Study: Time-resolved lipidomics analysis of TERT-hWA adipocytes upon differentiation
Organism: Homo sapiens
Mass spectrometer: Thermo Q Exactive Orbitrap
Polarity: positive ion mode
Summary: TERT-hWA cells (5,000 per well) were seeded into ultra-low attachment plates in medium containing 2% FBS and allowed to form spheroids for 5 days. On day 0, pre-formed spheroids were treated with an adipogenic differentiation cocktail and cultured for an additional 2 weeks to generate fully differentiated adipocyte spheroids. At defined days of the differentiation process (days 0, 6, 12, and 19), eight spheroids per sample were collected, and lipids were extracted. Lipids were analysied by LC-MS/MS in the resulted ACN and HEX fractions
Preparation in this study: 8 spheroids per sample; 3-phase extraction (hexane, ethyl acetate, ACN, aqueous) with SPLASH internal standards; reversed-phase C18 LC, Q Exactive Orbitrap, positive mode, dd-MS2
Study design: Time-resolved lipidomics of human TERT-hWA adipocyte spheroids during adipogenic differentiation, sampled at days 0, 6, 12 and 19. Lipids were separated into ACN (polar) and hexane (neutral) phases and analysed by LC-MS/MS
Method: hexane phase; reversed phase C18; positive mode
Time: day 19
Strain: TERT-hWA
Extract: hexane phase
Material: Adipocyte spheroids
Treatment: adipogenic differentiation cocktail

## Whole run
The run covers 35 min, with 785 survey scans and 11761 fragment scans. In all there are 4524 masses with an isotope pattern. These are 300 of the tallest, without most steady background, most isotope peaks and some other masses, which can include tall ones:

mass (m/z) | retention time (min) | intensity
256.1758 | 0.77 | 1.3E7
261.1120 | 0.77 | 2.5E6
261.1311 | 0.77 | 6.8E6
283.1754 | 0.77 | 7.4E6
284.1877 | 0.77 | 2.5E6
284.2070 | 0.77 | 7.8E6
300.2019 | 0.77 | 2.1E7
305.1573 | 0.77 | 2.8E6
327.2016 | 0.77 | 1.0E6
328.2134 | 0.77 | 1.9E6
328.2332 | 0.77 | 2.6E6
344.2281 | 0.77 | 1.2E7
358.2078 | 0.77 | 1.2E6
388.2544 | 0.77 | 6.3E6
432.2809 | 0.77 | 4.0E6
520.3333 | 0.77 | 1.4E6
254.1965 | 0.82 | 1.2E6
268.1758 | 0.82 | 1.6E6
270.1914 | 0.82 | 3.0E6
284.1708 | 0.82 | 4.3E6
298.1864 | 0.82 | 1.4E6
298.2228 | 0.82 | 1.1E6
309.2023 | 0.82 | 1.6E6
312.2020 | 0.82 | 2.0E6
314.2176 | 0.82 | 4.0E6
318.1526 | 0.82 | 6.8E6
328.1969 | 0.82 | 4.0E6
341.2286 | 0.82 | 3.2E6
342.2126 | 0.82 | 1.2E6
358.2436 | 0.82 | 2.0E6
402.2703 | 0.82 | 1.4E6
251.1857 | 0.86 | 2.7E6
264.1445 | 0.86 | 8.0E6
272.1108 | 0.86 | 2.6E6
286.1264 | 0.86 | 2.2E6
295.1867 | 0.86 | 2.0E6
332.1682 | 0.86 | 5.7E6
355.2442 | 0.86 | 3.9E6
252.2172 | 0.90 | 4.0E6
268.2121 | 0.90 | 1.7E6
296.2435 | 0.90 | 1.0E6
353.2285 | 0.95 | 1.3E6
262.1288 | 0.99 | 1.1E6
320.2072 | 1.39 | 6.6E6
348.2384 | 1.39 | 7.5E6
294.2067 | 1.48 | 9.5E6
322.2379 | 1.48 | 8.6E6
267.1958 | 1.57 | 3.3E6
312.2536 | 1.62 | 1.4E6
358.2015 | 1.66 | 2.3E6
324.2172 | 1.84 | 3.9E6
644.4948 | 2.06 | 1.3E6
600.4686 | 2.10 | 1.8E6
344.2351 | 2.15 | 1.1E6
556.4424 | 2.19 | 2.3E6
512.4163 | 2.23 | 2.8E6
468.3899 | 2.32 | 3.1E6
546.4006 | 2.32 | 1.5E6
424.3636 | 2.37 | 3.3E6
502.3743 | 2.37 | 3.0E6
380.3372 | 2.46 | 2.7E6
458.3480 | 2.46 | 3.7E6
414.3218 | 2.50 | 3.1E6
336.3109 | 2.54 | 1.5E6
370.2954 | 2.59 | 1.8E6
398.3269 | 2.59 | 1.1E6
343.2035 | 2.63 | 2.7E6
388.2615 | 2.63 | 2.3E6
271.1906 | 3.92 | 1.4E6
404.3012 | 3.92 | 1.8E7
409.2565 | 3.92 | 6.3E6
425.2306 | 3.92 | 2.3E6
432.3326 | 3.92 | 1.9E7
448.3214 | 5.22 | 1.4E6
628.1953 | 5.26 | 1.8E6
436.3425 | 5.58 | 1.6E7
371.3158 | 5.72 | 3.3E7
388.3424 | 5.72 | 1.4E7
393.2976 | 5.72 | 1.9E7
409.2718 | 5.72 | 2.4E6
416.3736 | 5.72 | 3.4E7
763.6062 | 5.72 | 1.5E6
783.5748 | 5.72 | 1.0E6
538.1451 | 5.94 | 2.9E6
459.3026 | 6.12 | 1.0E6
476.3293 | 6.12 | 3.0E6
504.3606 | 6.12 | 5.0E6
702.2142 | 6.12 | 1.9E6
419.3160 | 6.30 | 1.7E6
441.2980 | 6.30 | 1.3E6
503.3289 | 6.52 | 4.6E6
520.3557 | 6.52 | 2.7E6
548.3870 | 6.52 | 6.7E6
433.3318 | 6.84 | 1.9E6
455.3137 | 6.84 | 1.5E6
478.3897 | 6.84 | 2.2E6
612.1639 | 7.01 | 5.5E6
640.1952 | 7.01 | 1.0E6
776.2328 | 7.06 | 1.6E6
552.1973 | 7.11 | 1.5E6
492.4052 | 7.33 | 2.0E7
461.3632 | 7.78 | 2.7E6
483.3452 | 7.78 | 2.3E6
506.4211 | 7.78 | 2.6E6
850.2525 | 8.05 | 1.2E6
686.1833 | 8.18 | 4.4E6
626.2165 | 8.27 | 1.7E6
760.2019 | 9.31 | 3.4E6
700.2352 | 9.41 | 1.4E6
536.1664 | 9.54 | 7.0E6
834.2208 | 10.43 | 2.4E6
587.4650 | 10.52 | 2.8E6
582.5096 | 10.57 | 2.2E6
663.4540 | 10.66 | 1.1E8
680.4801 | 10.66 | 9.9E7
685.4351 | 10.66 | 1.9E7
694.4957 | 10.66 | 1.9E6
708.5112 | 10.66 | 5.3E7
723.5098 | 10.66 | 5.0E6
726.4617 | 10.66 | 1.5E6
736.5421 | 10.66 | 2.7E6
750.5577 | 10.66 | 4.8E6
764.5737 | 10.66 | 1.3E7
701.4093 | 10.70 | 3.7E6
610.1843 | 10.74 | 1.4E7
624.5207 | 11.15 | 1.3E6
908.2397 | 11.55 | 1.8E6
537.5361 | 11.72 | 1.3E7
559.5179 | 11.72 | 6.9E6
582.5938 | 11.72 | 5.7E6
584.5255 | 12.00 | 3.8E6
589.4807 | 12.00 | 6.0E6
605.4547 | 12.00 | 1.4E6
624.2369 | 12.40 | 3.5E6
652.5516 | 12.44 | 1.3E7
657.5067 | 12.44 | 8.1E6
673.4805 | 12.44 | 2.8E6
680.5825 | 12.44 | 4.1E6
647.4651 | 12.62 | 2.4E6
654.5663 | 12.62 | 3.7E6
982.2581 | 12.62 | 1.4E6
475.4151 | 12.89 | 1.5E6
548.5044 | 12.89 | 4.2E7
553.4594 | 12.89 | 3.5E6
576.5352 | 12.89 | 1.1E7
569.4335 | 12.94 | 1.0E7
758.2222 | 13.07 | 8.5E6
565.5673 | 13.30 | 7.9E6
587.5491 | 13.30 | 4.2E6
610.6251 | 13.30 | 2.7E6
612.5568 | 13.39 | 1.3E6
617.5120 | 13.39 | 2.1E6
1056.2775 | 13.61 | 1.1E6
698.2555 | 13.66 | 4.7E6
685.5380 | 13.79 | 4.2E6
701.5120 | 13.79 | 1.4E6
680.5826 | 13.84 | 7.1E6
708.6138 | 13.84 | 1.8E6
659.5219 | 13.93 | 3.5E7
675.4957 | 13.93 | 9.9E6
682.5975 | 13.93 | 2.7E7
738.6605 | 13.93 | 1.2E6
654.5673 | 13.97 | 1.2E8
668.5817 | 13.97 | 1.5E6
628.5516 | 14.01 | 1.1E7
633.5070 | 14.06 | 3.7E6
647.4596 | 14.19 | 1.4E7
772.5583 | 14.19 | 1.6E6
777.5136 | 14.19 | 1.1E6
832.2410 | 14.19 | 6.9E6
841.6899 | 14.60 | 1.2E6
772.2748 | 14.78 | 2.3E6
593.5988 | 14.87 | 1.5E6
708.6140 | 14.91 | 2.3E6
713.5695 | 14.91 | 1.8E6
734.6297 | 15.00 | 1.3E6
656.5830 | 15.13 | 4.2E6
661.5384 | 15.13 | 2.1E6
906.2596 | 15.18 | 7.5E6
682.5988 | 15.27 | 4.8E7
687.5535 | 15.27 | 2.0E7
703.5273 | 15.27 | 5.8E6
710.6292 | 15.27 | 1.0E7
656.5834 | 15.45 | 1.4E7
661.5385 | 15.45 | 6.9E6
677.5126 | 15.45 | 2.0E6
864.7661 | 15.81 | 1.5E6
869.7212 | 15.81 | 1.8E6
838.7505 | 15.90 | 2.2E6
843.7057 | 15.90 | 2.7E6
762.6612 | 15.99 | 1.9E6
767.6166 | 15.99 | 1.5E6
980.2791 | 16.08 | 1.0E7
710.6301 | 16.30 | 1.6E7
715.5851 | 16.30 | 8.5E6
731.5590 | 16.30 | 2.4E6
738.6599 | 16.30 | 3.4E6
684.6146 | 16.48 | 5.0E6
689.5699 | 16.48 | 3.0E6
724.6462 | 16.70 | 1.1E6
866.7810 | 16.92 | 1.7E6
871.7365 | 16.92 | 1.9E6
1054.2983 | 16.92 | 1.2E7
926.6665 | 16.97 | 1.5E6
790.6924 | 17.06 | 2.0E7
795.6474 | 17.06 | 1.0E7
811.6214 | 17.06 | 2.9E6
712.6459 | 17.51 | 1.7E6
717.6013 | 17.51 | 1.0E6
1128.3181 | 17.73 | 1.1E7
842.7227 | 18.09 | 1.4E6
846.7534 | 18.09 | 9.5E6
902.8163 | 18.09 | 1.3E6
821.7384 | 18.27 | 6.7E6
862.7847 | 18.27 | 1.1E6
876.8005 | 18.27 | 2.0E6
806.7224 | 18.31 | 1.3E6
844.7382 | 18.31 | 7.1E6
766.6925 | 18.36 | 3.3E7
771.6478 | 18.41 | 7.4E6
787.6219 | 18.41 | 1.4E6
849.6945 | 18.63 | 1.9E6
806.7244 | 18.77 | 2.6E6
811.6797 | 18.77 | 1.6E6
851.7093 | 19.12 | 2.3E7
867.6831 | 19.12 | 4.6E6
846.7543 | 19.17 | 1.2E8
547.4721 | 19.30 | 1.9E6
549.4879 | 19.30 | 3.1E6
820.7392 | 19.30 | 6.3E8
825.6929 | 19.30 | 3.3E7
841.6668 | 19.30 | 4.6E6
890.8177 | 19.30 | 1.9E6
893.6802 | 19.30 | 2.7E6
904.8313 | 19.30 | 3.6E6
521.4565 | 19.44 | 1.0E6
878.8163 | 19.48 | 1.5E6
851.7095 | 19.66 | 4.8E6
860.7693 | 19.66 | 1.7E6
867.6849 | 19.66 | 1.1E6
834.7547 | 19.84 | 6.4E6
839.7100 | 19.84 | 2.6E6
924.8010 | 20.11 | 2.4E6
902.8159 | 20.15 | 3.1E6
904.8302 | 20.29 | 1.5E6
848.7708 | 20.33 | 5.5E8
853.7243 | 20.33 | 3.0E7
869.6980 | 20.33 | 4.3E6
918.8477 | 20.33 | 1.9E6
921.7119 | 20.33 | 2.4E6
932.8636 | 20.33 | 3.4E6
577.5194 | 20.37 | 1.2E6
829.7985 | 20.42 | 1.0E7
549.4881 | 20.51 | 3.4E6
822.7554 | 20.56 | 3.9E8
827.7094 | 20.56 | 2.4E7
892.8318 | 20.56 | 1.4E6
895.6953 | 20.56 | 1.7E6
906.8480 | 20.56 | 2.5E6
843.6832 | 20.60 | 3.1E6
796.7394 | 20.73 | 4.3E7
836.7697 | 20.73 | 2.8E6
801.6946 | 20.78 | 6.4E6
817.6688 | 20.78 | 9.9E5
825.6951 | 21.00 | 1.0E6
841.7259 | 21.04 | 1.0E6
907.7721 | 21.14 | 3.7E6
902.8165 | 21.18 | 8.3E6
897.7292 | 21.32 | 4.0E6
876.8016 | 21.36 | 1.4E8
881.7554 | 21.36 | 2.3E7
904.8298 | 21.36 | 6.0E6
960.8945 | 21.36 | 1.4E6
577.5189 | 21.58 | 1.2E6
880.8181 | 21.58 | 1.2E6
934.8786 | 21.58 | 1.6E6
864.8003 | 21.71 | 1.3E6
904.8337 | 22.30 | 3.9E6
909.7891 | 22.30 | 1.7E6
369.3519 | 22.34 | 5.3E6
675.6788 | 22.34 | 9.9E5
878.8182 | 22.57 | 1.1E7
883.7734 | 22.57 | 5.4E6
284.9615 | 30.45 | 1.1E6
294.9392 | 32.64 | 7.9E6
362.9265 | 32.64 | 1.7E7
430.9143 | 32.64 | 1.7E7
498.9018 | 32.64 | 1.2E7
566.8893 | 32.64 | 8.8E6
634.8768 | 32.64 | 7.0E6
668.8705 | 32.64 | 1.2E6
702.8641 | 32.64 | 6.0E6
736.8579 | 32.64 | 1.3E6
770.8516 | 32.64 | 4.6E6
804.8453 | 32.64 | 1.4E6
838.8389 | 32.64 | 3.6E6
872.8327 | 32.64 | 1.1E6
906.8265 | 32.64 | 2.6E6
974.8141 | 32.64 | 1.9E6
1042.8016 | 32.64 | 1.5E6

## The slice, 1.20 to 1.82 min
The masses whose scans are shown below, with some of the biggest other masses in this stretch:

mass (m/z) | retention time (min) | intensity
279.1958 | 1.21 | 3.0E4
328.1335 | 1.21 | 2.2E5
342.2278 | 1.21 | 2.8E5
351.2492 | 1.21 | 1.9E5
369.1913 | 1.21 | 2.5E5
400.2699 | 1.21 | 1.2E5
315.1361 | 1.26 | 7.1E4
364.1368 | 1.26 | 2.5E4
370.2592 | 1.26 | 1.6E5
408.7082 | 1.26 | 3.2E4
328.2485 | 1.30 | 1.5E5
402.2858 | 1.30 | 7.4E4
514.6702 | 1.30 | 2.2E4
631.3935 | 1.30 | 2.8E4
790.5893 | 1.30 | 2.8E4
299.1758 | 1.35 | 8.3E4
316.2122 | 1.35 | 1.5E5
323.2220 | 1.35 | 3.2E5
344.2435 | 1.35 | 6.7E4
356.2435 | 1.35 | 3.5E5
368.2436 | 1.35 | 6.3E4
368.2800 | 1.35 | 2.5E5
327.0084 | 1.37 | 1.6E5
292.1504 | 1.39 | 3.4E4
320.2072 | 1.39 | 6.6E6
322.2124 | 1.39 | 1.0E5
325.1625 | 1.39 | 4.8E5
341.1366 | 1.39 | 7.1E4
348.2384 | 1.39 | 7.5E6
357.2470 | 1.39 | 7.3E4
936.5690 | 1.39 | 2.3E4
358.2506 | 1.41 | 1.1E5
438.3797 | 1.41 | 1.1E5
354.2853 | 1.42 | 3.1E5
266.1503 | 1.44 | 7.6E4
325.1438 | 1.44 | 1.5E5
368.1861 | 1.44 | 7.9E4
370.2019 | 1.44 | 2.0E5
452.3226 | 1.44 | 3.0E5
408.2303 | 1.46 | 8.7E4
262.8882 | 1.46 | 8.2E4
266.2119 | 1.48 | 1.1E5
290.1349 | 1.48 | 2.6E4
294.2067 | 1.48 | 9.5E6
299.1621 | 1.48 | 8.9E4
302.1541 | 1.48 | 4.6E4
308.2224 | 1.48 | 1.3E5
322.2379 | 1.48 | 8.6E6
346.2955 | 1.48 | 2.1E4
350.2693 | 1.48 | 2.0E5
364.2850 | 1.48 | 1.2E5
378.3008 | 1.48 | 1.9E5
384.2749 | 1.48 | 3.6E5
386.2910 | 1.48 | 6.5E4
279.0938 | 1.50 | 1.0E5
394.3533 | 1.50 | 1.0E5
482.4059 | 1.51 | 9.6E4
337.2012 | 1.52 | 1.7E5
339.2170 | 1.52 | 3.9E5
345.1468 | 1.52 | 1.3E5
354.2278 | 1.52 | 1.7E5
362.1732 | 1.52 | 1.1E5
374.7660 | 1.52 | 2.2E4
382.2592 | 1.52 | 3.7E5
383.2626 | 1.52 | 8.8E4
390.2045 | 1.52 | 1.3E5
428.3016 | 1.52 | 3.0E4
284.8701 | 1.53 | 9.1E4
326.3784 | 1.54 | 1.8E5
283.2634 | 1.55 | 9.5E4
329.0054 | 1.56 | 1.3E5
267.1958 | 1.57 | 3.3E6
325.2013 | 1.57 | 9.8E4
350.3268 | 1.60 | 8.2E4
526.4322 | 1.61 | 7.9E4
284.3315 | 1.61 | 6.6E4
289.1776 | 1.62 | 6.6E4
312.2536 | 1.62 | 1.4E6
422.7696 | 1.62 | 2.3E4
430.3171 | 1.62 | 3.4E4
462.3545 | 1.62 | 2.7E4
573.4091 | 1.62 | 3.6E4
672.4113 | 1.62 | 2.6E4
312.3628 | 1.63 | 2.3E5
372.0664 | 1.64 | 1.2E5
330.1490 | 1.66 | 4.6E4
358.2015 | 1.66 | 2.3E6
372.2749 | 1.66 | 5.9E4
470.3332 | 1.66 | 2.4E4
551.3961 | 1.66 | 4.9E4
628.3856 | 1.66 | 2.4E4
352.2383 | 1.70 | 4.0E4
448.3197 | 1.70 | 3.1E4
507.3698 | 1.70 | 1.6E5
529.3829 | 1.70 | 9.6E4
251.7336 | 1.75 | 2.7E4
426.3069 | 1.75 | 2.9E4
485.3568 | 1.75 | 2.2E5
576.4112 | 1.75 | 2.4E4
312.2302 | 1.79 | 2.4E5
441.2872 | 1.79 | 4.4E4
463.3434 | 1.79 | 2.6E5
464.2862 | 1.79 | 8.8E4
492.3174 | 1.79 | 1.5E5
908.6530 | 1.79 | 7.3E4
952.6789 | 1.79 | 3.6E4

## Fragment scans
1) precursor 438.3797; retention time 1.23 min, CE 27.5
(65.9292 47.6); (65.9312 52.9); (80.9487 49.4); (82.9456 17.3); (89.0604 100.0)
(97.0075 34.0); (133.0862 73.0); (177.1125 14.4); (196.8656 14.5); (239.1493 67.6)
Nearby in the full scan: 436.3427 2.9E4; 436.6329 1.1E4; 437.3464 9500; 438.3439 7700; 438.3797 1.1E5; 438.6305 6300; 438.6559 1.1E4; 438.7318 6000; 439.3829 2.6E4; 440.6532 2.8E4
Ion C23H52NO6+, likely [M+NH4]+ of C23H48O6; structure open. This scan alone may not settle the call. Estimated probability 0.88.
Structure candidates for C23H48O6 [M+NH4]+, most likely first:
- 2-[2-[2-[2-(2-tridecoxyethoxy)ethoxy]ethoxy]ethoxy]ethanol, CCCCCCCCCCCCCOCCOCCOCCOCCOCCO, p=0.25
- CCCCCCCCCCCC(C)OCCOCCOCCOCCOCCO (in silico), p=0.04
- other, p=0.71

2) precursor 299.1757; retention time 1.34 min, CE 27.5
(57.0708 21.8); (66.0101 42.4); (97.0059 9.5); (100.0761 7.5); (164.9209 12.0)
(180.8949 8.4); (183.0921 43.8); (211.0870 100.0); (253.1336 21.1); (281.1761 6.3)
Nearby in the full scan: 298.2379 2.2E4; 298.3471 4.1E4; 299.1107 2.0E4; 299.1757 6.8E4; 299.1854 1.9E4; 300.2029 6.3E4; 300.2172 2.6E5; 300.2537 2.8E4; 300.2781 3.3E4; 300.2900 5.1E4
Peaks explained: 253.1336 C16H17N2O+, 211.0870 C13H11N2O+, 183.0921 C12H11N2+, 57.0708 C4H9+. Ion formula probably C18H23N2O2+. Estimated probability 0.50. The spectrum may be mixed.

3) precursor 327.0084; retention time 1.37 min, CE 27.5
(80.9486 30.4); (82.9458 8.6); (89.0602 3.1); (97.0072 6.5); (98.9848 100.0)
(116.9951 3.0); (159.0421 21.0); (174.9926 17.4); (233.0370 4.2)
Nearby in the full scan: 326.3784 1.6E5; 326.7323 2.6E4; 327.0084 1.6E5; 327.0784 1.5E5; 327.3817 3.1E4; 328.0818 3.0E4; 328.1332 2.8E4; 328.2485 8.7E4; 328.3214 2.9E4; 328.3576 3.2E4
Ion formula probably C9H19Cl3O4P+. The spectrum may be mixed.

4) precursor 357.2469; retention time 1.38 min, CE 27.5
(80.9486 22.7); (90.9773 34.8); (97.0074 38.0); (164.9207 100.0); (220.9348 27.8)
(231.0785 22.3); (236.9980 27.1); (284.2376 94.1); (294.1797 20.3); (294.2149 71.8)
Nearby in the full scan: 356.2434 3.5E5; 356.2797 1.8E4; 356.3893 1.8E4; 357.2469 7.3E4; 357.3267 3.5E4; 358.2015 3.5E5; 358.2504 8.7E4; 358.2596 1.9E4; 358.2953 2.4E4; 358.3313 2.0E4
Ion formula C19H34NO5+; adduct and structure open. What was isolated is the M+1 isotope of that ion. The spectrum may be mixed.

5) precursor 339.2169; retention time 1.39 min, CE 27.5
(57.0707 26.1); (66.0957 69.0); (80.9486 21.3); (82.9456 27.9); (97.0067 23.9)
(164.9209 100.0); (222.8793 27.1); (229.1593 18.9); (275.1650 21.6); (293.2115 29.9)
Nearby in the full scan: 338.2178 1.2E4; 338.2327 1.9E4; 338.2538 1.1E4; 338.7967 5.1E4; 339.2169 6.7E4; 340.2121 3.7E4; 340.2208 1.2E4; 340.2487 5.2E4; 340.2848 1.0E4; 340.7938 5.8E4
Ion formula probably C19H31O5+. This ion alone may not settle the call. Some main peaks are unassigned, so the spectrum may be mixed. The spectrum may be mixed.

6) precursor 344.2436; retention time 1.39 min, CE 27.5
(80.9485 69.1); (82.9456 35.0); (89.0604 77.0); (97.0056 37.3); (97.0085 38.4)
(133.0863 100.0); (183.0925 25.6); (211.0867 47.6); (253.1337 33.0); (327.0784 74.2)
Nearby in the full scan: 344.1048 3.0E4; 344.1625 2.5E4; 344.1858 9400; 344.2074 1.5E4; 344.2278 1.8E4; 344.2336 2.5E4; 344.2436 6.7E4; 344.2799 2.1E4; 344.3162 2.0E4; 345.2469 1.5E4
By mass alone: 133.0863 C6H13O3+, 89.0604 C4H9O2+. Commonly read as 133.0863 (polyethylene glycol unit), 89.0604 (polyethylene glycol unit), though other structures fit. The spectrum may be mixed.

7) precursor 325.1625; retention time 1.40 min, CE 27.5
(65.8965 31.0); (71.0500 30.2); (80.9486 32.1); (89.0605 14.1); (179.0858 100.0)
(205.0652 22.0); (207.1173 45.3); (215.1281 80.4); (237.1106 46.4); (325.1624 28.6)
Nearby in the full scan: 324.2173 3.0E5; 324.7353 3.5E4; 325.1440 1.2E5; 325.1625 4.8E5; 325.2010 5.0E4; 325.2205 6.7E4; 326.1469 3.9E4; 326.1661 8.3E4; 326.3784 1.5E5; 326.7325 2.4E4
Peaks explained: 237.1106 C11H18NaO4+, 215.1281 C11H19O4+, 89.0605 C4H9O2+, 71.0500 C4H7O+. [M+Na]+ of C15H26O6, probably Tributyrin (C4:0), CCCC(=O)OCC(COC(=O)CCC)OC(=O)CCC. Some main peaks are unassigned, so the spectrum may be mixed.

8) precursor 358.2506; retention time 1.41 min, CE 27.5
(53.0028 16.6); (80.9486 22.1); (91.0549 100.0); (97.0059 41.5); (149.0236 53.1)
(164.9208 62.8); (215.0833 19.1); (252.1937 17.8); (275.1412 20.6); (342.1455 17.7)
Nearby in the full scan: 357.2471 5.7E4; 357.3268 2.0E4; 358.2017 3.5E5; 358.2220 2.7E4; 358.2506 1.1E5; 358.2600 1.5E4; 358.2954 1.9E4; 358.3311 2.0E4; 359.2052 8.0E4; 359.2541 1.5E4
Ion formula probably C19H34NO5+. What was isolated is the M+2 isotope of that ion. The spectrum may be mixed.

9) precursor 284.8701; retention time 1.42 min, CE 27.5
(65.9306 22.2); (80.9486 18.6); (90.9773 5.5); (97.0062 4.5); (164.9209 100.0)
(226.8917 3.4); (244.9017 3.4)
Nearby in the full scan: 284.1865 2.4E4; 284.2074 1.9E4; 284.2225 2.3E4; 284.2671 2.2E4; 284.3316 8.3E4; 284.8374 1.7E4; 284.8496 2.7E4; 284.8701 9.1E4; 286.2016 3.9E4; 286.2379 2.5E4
Likely inorganic or metal-containing ion. Estimated probability 0.80. The spectrum may be mixed.

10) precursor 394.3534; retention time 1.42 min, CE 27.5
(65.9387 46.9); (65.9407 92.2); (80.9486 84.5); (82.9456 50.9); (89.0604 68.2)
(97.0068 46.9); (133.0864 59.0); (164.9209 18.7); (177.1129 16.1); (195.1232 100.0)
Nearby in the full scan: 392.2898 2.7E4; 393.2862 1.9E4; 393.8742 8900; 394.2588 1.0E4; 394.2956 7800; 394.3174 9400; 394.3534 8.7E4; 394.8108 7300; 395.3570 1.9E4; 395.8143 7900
Ion formula probably C21H48NO5+. This spectrum alone may not be enough to confirm it. Some main peaks are unassigned, so the spectrum may be mixed.

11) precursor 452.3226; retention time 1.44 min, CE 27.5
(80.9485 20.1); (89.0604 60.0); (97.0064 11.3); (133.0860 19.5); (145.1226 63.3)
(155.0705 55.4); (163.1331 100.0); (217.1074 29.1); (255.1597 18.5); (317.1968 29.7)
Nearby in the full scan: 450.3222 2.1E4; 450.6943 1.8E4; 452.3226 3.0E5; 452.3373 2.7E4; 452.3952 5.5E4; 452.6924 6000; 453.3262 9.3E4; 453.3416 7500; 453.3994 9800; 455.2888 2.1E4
Fragment formulas: 163.1331 C8H19O3+, 155.0705 C8H11O3+, 145.1226 C8H17O2+, 89.0604 C4H9O2+. [M+NH4]+ of C22H42O8, probably Bis[2-(2-butoxyethoxy)ethyl] hexandioate, CCCCOCCOCCOC(=O)CCCCC(=O)OCCOCCOCCCC. Estimated probability 0.71.
Structure candidates for C22H42O8 [M+NH4]+, most likely first:
- Bis[2-(2-butoxyethoxy)ethyl] hexandioate, CCCCOCCOCCOC(=O)CCCCC(=O)OCCOCCOCCCC, p=0.71
- other, p=0.29

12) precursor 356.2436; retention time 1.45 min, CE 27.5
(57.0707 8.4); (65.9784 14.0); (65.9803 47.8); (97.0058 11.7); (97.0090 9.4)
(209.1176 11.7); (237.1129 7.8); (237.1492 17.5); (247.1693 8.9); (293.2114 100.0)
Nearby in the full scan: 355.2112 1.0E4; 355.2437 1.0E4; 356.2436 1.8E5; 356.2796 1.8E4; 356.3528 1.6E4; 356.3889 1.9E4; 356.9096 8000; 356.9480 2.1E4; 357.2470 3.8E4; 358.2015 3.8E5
Assigned ions: 293.2114 C18H29O3+, 247.1693 C16H23O2+, 237.1492 C14H21O3+, 209.1176 C12H17O3+. Ion C19H34NO5+, likely [M+NH4]+ of C19H30O5; structure open. Estimated probability 0.91.

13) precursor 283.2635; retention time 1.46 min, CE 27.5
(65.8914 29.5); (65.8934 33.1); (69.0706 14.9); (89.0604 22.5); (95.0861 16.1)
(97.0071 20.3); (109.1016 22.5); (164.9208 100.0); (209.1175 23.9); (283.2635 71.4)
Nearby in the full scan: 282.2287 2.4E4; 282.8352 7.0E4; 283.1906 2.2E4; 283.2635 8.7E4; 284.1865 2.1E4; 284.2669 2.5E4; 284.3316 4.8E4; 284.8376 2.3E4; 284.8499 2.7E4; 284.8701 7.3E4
Ion formula C18H35O2+; adduct and structure open. This scan alone may not settle the call. Some main peaks are unassigned, so the spectrum may be mixed. The spectrum may be mixed.

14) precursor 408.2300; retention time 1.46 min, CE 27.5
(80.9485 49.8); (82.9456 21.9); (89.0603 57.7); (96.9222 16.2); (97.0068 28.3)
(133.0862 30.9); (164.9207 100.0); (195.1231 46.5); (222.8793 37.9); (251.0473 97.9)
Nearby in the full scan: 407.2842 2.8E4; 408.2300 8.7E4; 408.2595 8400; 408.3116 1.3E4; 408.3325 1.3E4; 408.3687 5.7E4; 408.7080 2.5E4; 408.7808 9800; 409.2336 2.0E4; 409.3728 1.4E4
By mass alone: 133.0862 C6H13O3+, 89.0603 C4H9O2+. Commonly read as 133.0862 (polyethylene glycol unit), 89.0603 (polyethylene glycol unit), though other structures fit. The spectrum may be mixed.

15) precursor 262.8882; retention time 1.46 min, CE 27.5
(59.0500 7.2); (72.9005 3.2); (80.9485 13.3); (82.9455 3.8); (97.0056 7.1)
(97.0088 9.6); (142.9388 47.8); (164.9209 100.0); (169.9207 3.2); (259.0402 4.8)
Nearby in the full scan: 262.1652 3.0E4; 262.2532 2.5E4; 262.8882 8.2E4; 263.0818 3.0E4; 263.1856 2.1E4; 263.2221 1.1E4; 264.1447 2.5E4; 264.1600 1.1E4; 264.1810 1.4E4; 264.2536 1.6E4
Likely inorganic or metal-containing ion. Estimated probability 0.80. The spectrum may be mixed.

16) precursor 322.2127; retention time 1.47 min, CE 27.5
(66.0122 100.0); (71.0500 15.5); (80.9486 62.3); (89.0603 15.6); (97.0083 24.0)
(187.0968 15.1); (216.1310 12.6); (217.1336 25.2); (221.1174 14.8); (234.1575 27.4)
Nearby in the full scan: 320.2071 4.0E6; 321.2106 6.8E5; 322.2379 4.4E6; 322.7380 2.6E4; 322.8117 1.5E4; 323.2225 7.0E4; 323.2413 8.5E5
By mass alone: 89.0603 C4H9O2+, 71.0500 C4H7O+. Commonly read as 89.0603 (polyethylene glycol unit), though other structures fit. The spectrum may be mixed.

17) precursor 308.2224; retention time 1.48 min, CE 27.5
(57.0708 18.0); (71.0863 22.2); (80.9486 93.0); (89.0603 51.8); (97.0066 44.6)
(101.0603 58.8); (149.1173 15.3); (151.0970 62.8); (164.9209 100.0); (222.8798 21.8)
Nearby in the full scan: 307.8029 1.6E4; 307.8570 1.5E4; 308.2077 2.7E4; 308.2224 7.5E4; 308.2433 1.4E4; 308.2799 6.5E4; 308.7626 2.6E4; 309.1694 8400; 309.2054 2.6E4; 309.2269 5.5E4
By mass alone: 149.1173 C7H17O3+, 101.0603 C5H9O2+, 89.0603 C4H9O2+, 71.0863 C5H11+. Commonly read as 89.0603 (polyethylene glycol unit), though other structures fit. The spectrum may be mixed.

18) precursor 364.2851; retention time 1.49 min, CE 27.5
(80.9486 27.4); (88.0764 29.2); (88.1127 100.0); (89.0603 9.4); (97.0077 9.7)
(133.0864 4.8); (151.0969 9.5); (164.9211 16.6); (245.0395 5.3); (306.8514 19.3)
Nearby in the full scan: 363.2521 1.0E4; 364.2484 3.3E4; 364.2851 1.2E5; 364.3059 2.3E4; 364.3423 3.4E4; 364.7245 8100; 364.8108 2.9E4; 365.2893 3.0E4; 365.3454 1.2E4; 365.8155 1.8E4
Assigned product ions: 88.1127 C5H14N+, 88.0764 C4H10NO+. Ion formula C22H38NO3+; adduct and structure open. Estimated probability 0.97.
Structure candidates for C22H34O3 [M+NH4]+, most likely first:
- Ginkgolic acid, CCCCCCC=CCCCCCCCc1cccc(O)c1C(=O)O, p=0.13
- other, p=0.87

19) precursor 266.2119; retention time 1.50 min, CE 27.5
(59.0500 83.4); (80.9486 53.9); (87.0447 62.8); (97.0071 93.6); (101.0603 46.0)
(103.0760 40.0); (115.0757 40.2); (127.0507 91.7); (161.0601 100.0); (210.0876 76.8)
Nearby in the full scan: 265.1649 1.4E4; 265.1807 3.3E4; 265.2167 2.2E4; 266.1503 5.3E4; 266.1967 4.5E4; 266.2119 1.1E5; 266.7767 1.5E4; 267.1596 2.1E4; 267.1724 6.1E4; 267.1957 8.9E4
By mass alone: 115.0757 C6H11O2+, 103.0760 C5H11O2+, 101.0603 C5H9O2+, 87.0447 C4H7O2+, 59.0500 C3H7O+. The spectrum may be mixed.

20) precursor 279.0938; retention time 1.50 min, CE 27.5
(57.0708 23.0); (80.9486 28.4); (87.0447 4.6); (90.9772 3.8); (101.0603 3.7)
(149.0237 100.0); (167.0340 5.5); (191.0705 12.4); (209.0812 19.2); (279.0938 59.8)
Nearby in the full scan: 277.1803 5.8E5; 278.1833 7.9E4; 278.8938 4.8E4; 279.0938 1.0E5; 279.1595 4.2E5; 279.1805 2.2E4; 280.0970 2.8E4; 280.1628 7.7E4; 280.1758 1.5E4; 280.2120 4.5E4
Ion formula probably C18H16OP+. Some main peaks are unassigned, so the spectrum may be mixed. The spectrum may be mixed.

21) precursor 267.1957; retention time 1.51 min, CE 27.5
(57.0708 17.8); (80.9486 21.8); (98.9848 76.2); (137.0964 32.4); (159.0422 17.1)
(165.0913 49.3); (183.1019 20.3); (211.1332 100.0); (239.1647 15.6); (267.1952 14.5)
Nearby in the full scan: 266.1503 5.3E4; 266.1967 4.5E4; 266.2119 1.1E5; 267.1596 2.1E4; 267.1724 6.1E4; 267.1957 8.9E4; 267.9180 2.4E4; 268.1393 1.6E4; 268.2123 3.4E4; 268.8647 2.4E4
Peaks explained: 239.1647 C14H23O3+, 211.1332 C12H19O3+, 183.1019 C10H15O3+, 165.0913 C10H13O2+, 137.0964 C9H13O+, 57.0708 C4H9+. Ion C16H27O3+, likely [M+H]+ of C16H26O3; structure open. Estimated probability 0.82. The spectrum may be mixed.

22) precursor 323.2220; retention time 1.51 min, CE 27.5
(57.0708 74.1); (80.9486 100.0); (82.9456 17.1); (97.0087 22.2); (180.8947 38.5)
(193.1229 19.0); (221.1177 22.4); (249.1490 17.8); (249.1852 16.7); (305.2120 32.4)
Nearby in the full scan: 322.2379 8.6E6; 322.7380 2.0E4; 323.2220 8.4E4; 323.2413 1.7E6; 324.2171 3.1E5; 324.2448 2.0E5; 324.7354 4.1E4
Ion formula probably C19H31O4+. This scan alone may not settle the call. Estimated probability 0.76. The spectrum may be mixed.

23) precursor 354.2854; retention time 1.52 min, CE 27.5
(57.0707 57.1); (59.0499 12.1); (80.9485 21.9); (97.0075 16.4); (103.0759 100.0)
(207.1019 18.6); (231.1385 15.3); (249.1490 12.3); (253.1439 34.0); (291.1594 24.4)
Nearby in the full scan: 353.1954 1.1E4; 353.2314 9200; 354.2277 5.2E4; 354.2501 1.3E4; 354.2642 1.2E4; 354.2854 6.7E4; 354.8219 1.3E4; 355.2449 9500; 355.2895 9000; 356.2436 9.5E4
Tentatively CCCCOCCOCCOCOCCOCCOCCCC (C17H36O6, [M+NH4]+). This scan alone may not settle the call. Estimated probability 0.56. The spectrum may be mixed.
Structure candidates for C17H36O6 [M+NH4]+, most likely first:
- CCCCOCCOCCOCOCCOCCOCCCC, p=0.56
- other, p=0.44

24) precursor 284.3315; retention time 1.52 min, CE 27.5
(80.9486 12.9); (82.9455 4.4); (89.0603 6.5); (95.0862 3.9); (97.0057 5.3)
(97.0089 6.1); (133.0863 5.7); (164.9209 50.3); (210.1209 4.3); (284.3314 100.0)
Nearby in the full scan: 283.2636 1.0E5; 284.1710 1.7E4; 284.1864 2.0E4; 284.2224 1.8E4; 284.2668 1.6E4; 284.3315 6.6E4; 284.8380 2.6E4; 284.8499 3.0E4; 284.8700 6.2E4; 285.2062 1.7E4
Not annotated. The spectrum may be mixed.

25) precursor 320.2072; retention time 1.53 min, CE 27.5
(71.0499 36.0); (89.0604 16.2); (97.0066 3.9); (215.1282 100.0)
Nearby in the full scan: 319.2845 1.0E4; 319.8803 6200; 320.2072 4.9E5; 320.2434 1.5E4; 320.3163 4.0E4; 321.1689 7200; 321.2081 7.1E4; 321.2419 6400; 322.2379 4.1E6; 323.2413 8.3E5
Elutes with scan 7, and together they fit one molecule, C15H26O6, as [M+Na]+ there and [M+NH4]+ here. [M+NH4]+ of C15H26O6, probably Tributyrin (C4:0), CCCC(=O)OCC(COC(=O)CCC)OC(=O)CCC. Estimated probability 0.80.
Structure candidates for C15H26O6 [M+NH4]+, most likely first:
- Tributyrin (C4:0), CCCC(=O)OCC(COC(=O)CCC)OC(=O)CCC, p=0.80
- 2,3-bis(2-methylpropanoyloxy)propyl 2-methylpropanoate, CC(C)C(=O)OCC(COC(=O)C(C)C)OC(=O)C(C)C, p=0.04
- other, p=0.16

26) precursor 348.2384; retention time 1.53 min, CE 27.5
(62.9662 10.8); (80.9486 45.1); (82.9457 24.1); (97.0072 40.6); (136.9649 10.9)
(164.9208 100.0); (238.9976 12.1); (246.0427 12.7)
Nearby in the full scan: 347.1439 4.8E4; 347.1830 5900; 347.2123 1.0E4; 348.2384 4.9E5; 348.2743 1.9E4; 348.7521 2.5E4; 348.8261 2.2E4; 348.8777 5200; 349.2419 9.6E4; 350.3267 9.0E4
Ion formula probably C17H34NO6+. This spectrum alone may not be enough to confirm it. Some main peaks are unassigned, so the spectrum may be mixed.

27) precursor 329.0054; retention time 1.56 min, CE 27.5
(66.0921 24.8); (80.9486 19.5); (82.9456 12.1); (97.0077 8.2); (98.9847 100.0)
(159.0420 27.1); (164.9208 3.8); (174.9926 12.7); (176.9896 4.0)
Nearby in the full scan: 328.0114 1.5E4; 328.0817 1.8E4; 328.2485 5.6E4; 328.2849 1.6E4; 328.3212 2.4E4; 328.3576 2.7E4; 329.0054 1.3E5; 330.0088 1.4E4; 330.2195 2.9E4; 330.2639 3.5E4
Ion formula probably C9H19Cl3O4P+. What was isolated is the M+2 isotope of that ion.

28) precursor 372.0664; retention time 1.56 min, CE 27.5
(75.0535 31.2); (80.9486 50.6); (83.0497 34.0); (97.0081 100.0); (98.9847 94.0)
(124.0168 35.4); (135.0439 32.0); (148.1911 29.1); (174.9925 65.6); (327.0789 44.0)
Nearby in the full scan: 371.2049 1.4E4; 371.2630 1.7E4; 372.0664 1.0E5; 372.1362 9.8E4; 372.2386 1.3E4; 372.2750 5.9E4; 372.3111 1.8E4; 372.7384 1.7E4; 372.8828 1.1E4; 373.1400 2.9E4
Likely inorganic or metal-containing ion. This scan alone may not settle the call. Estimated probability 0.78. The spectrum may be mixed.

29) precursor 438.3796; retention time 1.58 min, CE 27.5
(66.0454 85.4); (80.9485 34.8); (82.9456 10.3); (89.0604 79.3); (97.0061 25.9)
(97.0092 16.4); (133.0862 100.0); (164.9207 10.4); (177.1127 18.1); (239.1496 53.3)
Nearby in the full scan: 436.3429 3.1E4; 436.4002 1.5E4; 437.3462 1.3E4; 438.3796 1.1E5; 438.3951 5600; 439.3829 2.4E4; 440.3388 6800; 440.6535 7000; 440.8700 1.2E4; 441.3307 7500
Ion formula probably C23H52NO6+. Estimated probability 0.51.
Structure candidates for C23H48O6 [M+NH4]+, most likely first:
- 2-[2-[2-[2-(2-tridecoxyethoxy)ethoxy]ethoxy]ethoxy]ethanol, CCCCCCCCCCCCCOCCOCCOCCOCCOCCO, p=0.11
- other, p=0.89

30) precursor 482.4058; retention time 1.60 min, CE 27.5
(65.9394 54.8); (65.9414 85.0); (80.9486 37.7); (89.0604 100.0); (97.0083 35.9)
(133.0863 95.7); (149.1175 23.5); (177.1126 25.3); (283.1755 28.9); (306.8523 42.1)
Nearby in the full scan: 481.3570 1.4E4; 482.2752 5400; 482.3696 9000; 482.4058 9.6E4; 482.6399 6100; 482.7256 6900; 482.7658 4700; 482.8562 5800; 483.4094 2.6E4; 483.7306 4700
Ion C25H56NO7+, likely [M+NH4]+ of C25H52O7; structure open. Some main peaks are unassigned, so the spectrum may be mixed.

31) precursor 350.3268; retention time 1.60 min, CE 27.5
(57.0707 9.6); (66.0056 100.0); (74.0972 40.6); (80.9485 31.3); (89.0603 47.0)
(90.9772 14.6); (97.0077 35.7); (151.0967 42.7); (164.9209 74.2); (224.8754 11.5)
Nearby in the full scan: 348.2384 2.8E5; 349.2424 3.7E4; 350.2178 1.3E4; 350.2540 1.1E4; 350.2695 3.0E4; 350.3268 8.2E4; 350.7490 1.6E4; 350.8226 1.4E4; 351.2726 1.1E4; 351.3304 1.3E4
Ion formula probably C19H44NO4+. Some main peaks are unassigned, so the spectrum may be mixed. The spectrum may be mixed.

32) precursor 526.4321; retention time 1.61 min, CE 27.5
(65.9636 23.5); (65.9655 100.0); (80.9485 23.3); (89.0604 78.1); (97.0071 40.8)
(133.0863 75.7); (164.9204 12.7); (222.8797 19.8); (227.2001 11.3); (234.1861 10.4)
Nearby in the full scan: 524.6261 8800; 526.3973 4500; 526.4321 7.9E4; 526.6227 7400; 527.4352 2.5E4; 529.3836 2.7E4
Ion formula C27H60NO8+; adduct and structure open. This scan alone may not settle the call. Some main peaks are unassigned, so the spectrum may be mixed.

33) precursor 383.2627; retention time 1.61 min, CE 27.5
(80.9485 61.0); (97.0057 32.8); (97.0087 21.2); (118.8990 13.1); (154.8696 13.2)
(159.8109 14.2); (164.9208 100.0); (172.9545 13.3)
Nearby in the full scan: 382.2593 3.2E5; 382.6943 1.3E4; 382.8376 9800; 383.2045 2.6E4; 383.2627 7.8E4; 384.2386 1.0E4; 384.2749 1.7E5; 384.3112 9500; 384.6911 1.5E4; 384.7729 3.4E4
Ion formula probably C21H36NO5+. What was isolated is the M+1 isotope of that ion.

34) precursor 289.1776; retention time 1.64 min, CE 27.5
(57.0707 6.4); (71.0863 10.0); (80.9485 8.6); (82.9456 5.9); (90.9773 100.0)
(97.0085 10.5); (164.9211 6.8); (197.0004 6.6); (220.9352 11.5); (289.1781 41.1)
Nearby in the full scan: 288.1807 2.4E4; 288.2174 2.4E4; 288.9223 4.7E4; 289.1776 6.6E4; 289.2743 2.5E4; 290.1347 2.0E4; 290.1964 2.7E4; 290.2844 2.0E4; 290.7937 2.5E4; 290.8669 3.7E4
Ion formula C16H26NaO3+; adduct and structure open. This ion alone may not settle the call. Some main peaks are unassigned, so the spectrum may be mixed. The spectrum may be mixed.

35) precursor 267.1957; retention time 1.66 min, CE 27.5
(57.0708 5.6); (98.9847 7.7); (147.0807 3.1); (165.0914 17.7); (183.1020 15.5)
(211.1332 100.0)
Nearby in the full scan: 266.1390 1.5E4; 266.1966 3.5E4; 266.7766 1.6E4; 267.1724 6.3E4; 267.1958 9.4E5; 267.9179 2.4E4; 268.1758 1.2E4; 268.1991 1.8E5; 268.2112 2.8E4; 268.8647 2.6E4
Fragment formulas: 211.1332 C12H19O3+, 183.1020 C10H15O3+, 165.0914 C10H13O2+, 57.0708 C4H9+. Ion formula C16H27O3+; adduct and structure open. Estimated probability 0.99.

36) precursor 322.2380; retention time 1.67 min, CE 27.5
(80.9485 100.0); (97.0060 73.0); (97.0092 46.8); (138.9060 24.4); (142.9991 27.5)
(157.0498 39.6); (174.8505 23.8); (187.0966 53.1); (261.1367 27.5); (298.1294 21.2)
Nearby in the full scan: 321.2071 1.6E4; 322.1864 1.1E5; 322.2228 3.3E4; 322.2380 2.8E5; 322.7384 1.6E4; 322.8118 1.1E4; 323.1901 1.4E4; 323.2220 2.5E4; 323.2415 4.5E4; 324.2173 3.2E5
Ion formula probably C19H32NO3+. This scan alone may not settle the call. Some main peaks are unassigned, so the spectrum may be mixed.

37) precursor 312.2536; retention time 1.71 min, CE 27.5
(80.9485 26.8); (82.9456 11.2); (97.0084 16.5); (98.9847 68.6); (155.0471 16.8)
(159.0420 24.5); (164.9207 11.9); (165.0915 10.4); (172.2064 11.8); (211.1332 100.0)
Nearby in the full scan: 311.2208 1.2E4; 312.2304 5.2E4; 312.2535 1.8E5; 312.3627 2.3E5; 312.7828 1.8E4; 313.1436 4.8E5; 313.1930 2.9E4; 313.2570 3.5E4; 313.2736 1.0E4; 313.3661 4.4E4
Ion formula C18H34NO3+; adduct and structure open. This scan alone may not settle the call. The spectrum may be mixed.

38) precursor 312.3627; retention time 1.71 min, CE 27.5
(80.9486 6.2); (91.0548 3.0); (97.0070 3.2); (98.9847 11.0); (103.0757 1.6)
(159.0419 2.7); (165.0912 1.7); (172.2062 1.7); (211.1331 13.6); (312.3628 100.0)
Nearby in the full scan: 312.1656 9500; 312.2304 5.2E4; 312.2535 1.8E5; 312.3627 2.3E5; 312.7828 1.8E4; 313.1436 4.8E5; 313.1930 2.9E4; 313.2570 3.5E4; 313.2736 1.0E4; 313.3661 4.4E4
Ion formula probably C21H46N+. This spectrum alone may not be enough to confirm it. The spectrum may be mixed.

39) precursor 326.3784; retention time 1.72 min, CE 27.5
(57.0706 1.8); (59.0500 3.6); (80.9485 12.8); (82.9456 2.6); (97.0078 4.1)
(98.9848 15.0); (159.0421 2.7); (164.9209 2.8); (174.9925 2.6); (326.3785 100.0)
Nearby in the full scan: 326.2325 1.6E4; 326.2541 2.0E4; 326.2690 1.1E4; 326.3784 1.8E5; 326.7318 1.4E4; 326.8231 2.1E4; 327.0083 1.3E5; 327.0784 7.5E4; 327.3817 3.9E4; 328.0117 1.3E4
Ion formula probably C22H48N+. This spectrum alone may not be enough to confirm it.

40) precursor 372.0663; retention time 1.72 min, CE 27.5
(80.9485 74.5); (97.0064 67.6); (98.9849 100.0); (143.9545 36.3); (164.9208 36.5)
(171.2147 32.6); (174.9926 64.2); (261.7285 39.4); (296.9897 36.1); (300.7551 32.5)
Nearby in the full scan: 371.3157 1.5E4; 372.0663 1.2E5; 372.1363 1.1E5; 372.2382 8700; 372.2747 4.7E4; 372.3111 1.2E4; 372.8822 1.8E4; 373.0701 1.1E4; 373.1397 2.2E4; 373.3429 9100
Likely inorganic or metal-containing ion. Estimated probability 0.65. The spectrum may be mixed.

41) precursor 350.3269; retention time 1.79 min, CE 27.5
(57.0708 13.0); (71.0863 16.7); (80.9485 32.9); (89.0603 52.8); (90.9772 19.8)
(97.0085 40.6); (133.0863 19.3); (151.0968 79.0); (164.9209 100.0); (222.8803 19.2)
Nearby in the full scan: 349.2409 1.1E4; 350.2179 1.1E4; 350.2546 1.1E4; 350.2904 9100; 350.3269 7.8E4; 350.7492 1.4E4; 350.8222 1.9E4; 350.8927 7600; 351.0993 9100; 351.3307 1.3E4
Ion formula C19H44NO4+; adduct and structure open. This scan alone may not settle the call. Some main peaks are unassigned, so the spectrum may be mixed. The spectrum may be mixed.

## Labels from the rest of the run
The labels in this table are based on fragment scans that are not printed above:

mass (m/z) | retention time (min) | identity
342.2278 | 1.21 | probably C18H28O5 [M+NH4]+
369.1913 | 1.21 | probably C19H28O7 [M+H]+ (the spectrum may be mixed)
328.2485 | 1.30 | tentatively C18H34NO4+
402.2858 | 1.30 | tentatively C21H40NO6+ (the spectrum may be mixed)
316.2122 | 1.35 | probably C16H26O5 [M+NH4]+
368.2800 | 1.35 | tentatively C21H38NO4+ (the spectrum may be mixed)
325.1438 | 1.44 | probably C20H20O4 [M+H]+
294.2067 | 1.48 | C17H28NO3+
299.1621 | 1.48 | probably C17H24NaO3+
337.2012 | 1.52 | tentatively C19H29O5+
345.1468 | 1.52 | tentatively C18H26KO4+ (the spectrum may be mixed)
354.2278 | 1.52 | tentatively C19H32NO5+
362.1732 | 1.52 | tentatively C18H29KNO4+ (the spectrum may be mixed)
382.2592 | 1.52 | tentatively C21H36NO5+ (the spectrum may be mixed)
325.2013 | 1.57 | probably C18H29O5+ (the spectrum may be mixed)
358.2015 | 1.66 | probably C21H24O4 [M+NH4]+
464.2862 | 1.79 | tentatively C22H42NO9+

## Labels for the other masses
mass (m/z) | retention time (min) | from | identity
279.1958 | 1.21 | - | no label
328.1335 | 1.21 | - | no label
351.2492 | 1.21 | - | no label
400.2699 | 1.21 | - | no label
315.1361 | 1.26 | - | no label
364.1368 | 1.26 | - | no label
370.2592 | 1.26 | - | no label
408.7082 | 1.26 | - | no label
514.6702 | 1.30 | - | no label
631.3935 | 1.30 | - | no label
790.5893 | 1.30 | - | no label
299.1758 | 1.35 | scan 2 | tentatively C18H23N2O2+ (the spectrum may be mixed)
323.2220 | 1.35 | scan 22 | tentatively C19H31O4+ (the spectrum may be mixed)
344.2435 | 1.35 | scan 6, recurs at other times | no label (perhaps background, or a peak's tail)
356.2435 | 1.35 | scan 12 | probably C19H30O5 [M+NH4]+
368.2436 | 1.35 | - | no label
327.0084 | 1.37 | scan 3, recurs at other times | tentatively C9H19Cl3O4P+ (the spectrum may be mixed) (perhaps background, or a peak's tail)
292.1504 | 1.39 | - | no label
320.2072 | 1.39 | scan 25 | likely Tributyrin (C4:0), C15H26O6 [M+NH4]+
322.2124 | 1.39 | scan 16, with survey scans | probably an isotope peak of 320.2072
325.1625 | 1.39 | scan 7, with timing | probably [M+Na]+ of the molecule that gives 320.2072 (likely Tributyrin (C4:0))
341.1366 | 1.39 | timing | probably [M+K]+ of the molecule that gives 320.2072 (likely Tributyrin (C4:0))
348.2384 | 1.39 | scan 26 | tentatively C17H34NO6+ (the spectrum may be mixed)
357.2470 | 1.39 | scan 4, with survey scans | probably an isotope peak of 356.2435
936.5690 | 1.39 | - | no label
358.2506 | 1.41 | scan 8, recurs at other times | perhaps an isotope peak of C19H34NO5+ (perhaps background, or a peak's tail)
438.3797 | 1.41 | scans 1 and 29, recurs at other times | probably C23H48O6 [M+NH4]+ (perhaps background, or a peak's tail)
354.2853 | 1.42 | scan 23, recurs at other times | tentatively CCCCOCCOCCOCOCCOCCOCCCC, C17H36O6 [M+NH4]+ (the spectrum may be mixed), usually a lab contaminant (perhaps background, or a peak's tail)
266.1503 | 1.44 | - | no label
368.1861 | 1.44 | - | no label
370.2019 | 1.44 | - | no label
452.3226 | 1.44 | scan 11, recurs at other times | likely Bis[2-(2-butoxyethoxy)ethyl] hexandioate, C22H42O8 [M+NH4]+, usually a lab contaminant (perhaps background, or a peak's tail)
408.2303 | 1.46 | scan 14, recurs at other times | no label (perhaps background, or a peak's tail)
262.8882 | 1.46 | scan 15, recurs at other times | probably an inorganic or metal-containing ion (perhaps background, or a peak's tail)
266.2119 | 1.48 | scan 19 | no label
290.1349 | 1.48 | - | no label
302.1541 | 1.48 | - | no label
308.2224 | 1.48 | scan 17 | no label
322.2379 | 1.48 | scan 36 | tentatively C19H32NO3+ (the spectrum may be mixed)
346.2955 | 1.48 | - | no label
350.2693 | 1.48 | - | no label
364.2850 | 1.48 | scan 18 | C22H38NO3+
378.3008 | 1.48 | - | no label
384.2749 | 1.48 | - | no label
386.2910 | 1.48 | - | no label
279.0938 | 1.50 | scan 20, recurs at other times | tentatively C18H16OP+ (the spectrum may be mixed) (perhaps background, or a peak's tail)
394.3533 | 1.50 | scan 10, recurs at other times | tentatively C21H48NO5+ (the spectrum may be mixed) (perhaps background, or a peak's tail)
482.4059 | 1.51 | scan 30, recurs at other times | probably C25H52O7 [M+NH4]+ (the spectrum may be mixed) (perhaps background, or a peak's tail)
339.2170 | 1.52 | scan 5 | tentatively C19H31O5+ (the spectrum may be mixed)
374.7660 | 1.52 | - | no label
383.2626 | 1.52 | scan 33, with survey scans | probably an isotope peak of 382.2592
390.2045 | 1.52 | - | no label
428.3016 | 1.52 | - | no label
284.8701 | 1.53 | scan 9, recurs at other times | probably an inorganic or metal-containing ion (perhaps background, or a peak's tail)
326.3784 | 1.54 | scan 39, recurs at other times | tentatively C22H48N+ (perhaps background, or a peak's tail)
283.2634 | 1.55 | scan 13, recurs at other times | probably C18H35O2+ (the spectrum may be mixed) (perhaps background, or a peak's tail)
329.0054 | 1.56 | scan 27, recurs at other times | perhaps an isotope peak of C9H19Cl3O4P+ (perhaps background, or a peak's tail)
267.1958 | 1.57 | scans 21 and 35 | probably C16H26O3 [M+H]+ (the spectrum may be mixed)
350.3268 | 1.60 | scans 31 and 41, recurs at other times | tentatively C19H44NO4+ (the spectrum may be mixed) (perhaps background, or a peak's tail)
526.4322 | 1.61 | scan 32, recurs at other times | probably C27H60NO8+ (the spectrum may be mixed) (perhaps background, or a peak's tail)
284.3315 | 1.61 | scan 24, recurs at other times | no label (perhaps background, or a peak's tail)
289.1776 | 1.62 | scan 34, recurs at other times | probably C16H26NaO3+ (the spectrum may be mixed) (perhaps background, or a peak's tail)
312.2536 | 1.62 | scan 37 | probably C18H34NO3+ (the spectrum may be mixed)
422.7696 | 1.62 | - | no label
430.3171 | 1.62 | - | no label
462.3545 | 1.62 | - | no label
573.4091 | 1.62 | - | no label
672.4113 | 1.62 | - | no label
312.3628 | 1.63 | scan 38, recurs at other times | tentatively C21H46N+ (the spectrum may be mixed) (perhaps background, or a peak's tail)
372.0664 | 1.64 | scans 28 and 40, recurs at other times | probably an inorganic or metal-containing ion (perhaps background, or a peak's tail)
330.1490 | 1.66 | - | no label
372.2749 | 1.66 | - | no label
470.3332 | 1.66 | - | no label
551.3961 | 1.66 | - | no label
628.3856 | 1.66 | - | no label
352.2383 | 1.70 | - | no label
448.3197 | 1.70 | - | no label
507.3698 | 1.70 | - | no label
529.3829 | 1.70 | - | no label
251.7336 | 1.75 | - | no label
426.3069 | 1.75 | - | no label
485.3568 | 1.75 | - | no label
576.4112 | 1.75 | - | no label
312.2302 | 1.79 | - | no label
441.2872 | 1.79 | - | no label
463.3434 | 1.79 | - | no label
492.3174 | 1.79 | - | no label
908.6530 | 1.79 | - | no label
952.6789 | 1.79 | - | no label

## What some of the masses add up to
- At 1.39 min, 3 masses probably come from one molecule, likely Tributyrin (C4:0) (C15H26O6): 320.2072 [M+NH4]+, 325.1625 [M+Na]+ and 341.1366 [M+K]+.